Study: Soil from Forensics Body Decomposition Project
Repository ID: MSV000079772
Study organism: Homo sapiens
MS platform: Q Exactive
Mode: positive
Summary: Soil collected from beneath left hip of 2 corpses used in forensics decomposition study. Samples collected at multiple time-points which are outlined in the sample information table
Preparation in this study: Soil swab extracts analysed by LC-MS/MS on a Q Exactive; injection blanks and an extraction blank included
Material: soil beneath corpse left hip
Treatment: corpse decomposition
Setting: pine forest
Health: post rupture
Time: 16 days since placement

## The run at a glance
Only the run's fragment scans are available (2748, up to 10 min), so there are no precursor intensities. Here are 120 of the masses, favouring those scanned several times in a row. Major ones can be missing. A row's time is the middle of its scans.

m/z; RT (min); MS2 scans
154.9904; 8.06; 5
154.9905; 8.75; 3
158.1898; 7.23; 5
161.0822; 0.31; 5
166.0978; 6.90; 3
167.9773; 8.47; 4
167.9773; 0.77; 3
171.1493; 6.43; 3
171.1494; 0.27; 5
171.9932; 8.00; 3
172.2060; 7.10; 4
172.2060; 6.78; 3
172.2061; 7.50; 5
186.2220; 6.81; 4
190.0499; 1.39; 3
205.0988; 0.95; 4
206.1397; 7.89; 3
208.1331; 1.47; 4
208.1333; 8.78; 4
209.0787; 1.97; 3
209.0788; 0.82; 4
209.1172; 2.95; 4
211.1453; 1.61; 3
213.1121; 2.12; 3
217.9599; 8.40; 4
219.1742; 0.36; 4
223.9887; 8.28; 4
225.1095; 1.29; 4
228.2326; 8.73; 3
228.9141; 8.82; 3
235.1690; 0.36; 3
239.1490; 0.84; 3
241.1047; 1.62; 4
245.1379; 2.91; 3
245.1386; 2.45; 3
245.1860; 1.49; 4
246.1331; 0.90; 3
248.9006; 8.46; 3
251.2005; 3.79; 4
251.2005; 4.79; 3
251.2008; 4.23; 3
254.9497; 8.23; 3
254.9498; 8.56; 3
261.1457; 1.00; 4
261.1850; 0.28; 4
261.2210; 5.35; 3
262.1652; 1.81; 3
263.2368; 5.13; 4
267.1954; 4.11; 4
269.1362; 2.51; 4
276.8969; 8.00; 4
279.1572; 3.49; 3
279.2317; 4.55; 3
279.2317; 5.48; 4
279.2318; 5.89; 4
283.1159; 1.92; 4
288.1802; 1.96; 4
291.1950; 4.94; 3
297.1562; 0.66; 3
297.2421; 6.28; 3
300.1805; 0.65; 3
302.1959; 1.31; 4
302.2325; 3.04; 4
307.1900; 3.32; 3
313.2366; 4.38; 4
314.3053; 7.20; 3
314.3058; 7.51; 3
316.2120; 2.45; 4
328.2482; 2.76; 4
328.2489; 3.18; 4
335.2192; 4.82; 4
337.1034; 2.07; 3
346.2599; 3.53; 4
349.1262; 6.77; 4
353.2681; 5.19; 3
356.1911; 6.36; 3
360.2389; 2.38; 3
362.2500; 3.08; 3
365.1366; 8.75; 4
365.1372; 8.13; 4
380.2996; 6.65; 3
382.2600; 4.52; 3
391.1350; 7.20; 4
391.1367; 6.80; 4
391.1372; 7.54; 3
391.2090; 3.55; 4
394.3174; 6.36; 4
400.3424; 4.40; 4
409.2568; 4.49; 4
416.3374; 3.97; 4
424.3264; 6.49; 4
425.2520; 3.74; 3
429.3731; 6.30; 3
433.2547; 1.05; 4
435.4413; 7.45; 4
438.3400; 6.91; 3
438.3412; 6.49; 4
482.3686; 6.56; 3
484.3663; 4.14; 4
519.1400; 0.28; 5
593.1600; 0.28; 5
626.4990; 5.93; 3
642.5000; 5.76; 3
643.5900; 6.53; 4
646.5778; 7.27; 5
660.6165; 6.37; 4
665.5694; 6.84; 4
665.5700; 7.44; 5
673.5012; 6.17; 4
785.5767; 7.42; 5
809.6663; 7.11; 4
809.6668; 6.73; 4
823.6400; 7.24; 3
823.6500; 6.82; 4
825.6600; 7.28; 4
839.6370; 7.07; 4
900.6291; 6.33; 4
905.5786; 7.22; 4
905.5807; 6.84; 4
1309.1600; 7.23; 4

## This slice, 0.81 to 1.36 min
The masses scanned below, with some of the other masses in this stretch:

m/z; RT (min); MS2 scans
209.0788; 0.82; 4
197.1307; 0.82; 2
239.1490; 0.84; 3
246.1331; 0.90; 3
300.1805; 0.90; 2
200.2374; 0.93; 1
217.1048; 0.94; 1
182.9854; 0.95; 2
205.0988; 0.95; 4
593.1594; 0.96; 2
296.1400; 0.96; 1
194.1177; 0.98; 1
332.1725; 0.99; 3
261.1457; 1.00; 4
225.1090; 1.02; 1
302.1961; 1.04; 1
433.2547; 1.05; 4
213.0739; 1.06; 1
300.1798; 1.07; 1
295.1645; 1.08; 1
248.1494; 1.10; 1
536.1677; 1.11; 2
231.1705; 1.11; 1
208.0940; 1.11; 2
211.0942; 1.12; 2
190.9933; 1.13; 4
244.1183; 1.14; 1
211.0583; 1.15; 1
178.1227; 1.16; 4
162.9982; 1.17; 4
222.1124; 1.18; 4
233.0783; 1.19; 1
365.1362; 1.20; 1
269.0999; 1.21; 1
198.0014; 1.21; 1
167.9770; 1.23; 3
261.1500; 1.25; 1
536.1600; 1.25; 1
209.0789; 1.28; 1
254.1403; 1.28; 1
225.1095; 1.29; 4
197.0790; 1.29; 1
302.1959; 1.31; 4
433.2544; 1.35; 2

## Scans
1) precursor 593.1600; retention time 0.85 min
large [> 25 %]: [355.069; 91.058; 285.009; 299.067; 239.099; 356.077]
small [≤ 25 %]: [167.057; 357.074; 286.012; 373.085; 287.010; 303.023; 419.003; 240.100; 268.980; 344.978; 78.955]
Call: Reads as siloxane background ion.

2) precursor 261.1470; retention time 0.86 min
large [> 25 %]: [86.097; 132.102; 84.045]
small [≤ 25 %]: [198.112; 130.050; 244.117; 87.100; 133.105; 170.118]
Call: [M+H]+ of C11H20N2O5; a weak lead is gamma-Glutamylleucine, CC(C)CC(NC(=O)CCC(N)C(=O)O)C(=O)O or something close to it.
Fragment ions:
84.045 C4H6NO+
86.097 C5H12N+
130.050 C5H8NO3+
132.102 C6H14NO2+
170.118 C9H16NO2+
198.112 C10H16NO3+
244.117 C11H18NO5+
Candidates for C11H20N2O5 [M+H]+, with the chance of each:
gamma-Glutamylleucine, CC(C)CC(NC(=O)CCC(N)C(=O)O)C(=O)O (0.38)
gamma-Glu-Ile, CCC(C)C(NC(=O)CCC(N)C(=O)O)C(=O)O (0.11)
2-[[(4S)-4-amino-4-carboxybutanoyl]amino]hexanoic acid, CCCCC(NC(=O)CCC(N)C(=O)O)C(=O)O (0.03)
other (0.48)

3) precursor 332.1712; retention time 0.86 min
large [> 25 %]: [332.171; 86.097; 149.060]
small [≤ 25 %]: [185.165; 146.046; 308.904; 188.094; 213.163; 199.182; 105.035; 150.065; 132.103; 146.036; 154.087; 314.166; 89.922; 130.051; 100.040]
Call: Candidate ion formulas, none certain: C16H22N5O3+ 0.17. Small ions: 146.046 C6H4N5+, 86.097 C5H12N+. Possible markers: 86.097 (leucine or isoleucine immonium).

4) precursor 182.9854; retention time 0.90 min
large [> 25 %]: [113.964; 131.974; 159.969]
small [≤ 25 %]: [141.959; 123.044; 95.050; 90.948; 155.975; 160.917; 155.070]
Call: Reads as iron adduct ion (FeC5H7N2O2+).

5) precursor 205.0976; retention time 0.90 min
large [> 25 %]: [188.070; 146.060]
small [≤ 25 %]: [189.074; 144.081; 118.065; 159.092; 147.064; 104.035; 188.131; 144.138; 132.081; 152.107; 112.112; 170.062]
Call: [M+H]+ of C11H12N2O2, probably Tryptophan, NC(Cc1c[nH]c2ccccc12)C(=O)O.
Fragment ions:
118.065 C8H8N+
132.081 C9H10N+
144.081 C10H10N+
146.060 C9H8NO+
159.092 C10H11N2+ tryptophan immonium
188.070 C11H10NO2+
Candidates for C11H12N2O2 [M+H]+, with the chance of each:
Tryptophan, NC(Cc1c[nH]c2ccccc12)C(=O)O (0.83)
other (0.17)

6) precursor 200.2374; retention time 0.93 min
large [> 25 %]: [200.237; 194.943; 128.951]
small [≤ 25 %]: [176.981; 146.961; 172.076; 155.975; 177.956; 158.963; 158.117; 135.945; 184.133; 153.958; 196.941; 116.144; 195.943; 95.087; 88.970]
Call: Reads as inorganic or metal-containing ion.

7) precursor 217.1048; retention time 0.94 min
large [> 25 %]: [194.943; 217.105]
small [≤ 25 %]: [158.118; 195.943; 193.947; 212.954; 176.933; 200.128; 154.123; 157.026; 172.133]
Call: Reads as inorganic or metal-containing ion.

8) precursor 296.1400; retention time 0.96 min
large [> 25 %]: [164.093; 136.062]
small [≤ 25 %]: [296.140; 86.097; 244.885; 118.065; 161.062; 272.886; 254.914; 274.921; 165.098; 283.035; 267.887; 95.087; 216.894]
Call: Small ions: 164.093 C7H10N5+, 136.062 C5H6N5+, 118.065 C8H8N+, 86.097 C5H12N+. Possible markers: 136.062 (protonated adenine), 86.097 (leucine or isoleucine immonium).

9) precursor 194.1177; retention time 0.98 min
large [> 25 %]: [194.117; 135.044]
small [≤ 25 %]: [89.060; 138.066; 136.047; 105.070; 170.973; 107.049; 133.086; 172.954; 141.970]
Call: Composition C11H16NO2+; not identified further.
Fragment ions:
105.070 C8H9+
107.049 C7H7O+
135.044 C8H7O2+
194.117 precursor

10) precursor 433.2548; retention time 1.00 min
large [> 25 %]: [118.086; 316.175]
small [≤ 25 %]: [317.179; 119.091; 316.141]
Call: Candidate ion formulas, none certain: C20H37N2O8+ 0.09. Small ions: 118.086 C5H12NO2+.

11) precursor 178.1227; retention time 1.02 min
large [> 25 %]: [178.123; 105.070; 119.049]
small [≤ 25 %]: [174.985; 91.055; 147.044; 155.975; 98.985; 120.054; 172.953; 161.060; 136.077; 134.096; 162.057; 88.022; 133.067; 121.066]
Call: Composition C11H16NO+; not identified further.
Fragment ions:
91.055 C7H7+
105.070 C8H9+
119.049 C8H7O+
134.096 C9H12N+
178.123 precursor

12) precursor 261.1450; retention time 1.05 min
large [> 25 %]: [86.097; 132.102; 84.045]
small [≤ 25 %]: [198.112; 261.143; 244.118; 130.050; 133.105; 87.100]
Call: Level 2: gamma-Glutamylleucine | C11H20N2O5 | [M+H]+ | CC(C)CC(NC(=O)CCC(N)C(=O)O)C(=O)O Regioisomers cannot be ruled out by MS2.
Fragment ions:
84.045 C4H6NO+
86.097 C5H12N+
130.050 C5H8NO3+
132.102 C6H14NO2+
198.112 C10H16NO3+
244.118 C11H18NO5+
261.143 precursor

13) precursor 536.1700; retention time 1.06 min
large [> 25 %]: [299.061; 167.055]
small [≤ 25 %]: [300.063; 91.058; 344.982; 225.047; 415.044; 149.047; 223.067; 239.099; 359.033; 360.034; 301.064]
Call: Reads as siloxane background ion.

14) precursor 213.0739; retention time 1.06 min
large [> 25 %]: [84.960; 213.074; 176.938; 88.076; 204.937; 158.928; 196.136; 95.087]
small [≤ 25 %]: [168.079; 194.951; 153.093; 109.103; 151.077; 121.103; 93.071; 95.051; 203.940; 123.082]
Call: Ion formula probably C8H14NaO5+. This spectrum alone may not be enough to confirm it. Some main peaks are unassigned, so the spectrum may be mixed.

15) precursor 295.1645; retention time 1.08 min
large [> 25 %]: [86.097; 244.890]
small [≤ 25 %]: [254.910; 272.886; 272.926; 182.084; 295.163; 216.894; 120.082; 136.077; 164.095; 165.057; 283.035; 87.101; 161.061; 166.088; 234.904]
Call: [M+H]+ of C15H22N2O4; a weak lead is H-Leu-Tyr-OH, CC(C)CC(N)C(=O)NC(Cc1ccc(O)cc1)C(=O)O or something close to it.
Fragment ions:
86.097 C5H12N+
182.084 C12H10N2+•
295.163 precursor
Candidates for C15H22N2O4 [M+H]+, with the chance of each:
H-Leu-Tyr-OH, CC(C)CC(N)C(=O)NC(Cc1ccc(O)cc1)C(=O)O (0.35)
Ile-Tyr, CCC(C)C(N)C(=O)NC(Cc1ccc(O)cc1)C(=O)O (0.07)
other (0.58)

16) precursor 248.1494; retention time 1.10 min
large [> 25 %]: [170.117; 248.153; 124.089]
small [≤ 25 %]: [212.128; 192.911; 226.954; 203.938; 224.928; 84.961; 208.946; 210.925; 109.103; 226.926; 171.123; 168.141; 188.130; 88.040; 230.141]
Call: Candidate ion formulas, none certain: C11H22NO5+ 0.24. Mass differences fit 2 H2O to 212.128. Small ions: 170.117 C9H16NO2+.

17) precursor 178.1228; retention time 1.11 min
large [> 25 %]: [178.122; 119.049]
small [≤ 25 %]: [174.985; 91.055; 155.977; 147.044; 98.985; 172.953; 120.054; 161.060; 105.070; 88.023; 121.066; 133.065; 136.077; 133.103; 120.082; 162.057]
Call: Composition C11H16NO+; not identified further.
Fragment ions:
91.055 C7H7+
105.070 C8H9+
119.049 C8H7O+
133.065 C9H9O+
178.122 precursor

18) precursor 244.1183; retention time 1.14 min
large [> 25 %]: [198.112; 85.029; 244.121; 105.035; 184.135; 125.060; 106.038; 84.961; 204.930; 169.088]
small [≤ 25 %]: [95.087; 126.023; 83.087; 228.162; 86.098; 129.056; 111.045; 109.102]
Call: Mass differences fit CH2O2 to 198.112. Small ions: 125.060 C7H9O2+, 85.029 C4H5O2+.

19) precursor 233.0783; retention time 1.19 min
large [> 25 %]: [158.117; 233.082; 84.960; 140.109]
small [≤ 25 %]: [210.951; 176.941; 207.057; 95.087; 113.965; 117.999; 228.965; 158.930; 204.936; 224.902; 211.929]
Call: Ion formula probably C11H14NaO4+. This spectrum alone may not be enough to confirm it. Some main peaks are unassigned, so the spectrum may be mixed.

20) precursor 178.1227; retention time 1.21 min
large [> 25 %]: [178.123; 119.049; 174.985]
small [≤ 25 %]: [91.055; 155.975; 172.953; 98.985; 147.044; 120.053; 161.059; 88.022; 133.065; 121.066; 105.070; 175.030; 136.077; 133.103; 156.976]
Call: Composition C11H16NO+; not identified further.
Fragment ions:
91.055 C7H7+
105.070 C8H9+
119.049 C8H7O+
133.065 C9H9O+
178.123 precursor

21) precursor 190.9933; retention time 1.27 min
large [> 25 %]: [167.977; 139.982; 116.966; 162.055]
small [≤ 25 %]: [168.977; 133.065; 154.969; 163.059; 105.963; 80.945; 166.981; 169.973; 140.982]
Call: Reads as inorganic or metal-containing ion.

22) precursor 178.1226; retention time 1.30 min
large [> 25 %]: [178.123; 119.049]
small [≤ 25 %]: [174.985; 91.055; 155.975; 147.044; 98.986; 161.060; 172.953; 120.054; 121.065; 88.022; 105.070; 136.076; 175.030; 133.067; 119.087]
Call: Composition C11H16NO+; not identified further.
Fragment ions:
91.055 C7H7+
105.070 C8H9+
119.049 C8H7O+
121.065 C8H9O+
136.076 C8H10NO+
178.123 precursor

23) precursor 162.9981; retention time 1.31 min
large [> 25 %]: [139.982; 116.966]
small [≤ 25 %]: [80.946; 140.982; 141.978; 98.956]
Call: Reads as inorganic or metal-containing ion.

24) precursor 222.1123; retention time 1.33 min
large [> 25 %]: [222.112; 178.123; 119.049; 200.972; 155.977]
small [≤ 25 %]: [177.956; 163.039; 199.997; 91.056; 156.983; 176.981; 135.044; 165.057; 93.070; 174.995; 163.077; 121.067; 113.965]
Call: Composition C12H16NO3+; not identified further.

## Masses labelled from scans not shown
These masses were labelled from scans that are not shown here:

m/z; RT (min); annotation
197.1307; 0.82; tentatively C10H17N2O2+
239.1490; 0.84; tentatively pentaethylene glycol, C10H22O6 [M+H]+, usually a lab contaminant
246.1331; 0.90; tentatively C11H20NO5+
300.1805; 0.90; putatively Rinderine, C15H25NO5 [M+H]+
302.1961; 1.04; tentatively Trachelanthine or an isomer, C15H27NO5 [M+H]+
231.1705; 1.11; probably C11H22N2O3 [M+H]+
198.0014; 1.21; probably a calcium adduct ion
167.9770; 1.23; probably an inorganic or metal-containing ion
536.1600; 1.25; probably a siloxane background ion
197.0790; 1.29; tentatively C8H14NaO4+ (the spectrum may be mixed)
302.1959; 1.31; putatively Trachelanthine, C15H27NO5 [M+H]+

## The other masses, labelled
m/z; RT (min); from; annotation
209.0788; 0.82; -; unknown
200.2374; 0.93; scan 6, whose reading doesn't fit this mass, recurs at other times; unknown (perhaps background, or a peak's tail)
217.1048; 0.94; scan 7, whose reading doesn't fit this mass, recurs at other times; unknown (perhaps background, or a peak's tail)
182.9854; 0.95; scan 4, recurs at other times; probably an iron adduct ion (perhaps background, or a peak's tail)
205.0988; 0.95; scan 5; likely Tryptophan, C11H12N2O2 [M+H]+
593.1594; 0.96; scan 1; probably a siloxane background ion
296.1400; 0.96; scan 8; unknown
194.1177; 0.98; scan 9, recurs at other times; C11H16NO2+ (perhaps background, or a peak's tail)
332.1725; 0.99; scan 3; unknown
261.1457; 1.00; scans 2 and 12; putatively gamma-Glutamylleucine or an isomer, C11H20N2O5 [M+H]+
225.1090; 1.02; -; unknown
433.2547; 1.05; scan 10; unknown
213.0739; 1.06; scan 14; tentatively C8H14NaO5+ (the spectrum may be mixed)
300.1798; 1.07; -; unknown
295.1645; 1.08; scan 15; tentatively H-Leu-Tyr-OH or an isomer, C15H22N2O4 [M+H]+
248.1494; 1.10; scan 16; unknown
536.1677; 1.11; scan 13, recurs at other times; probably a siloxane background ion (perhaps background, or a peak's tail)
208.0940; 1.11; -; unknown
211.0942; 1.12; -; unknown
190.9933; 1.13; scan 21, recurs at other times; probably an inorganic or metal-containing ion (perhaps background, or a peak's tail)
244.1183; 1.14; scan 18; unknown
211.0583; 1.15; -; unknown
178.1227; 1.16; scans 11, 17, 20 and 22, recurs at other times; C11H16NO+ (perhaps background, or a peak's tail)
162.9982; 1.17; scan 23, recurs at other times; probably an inorganic or metal-containing ion (perhaps background, or a peak's tail)
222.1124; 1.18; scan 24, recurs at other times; probably C12H16NO3+ (perhaps background, or a peak's tail)
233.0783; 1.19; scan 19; tentatively C11H14NaO4+ (the spectrum may be mixed)
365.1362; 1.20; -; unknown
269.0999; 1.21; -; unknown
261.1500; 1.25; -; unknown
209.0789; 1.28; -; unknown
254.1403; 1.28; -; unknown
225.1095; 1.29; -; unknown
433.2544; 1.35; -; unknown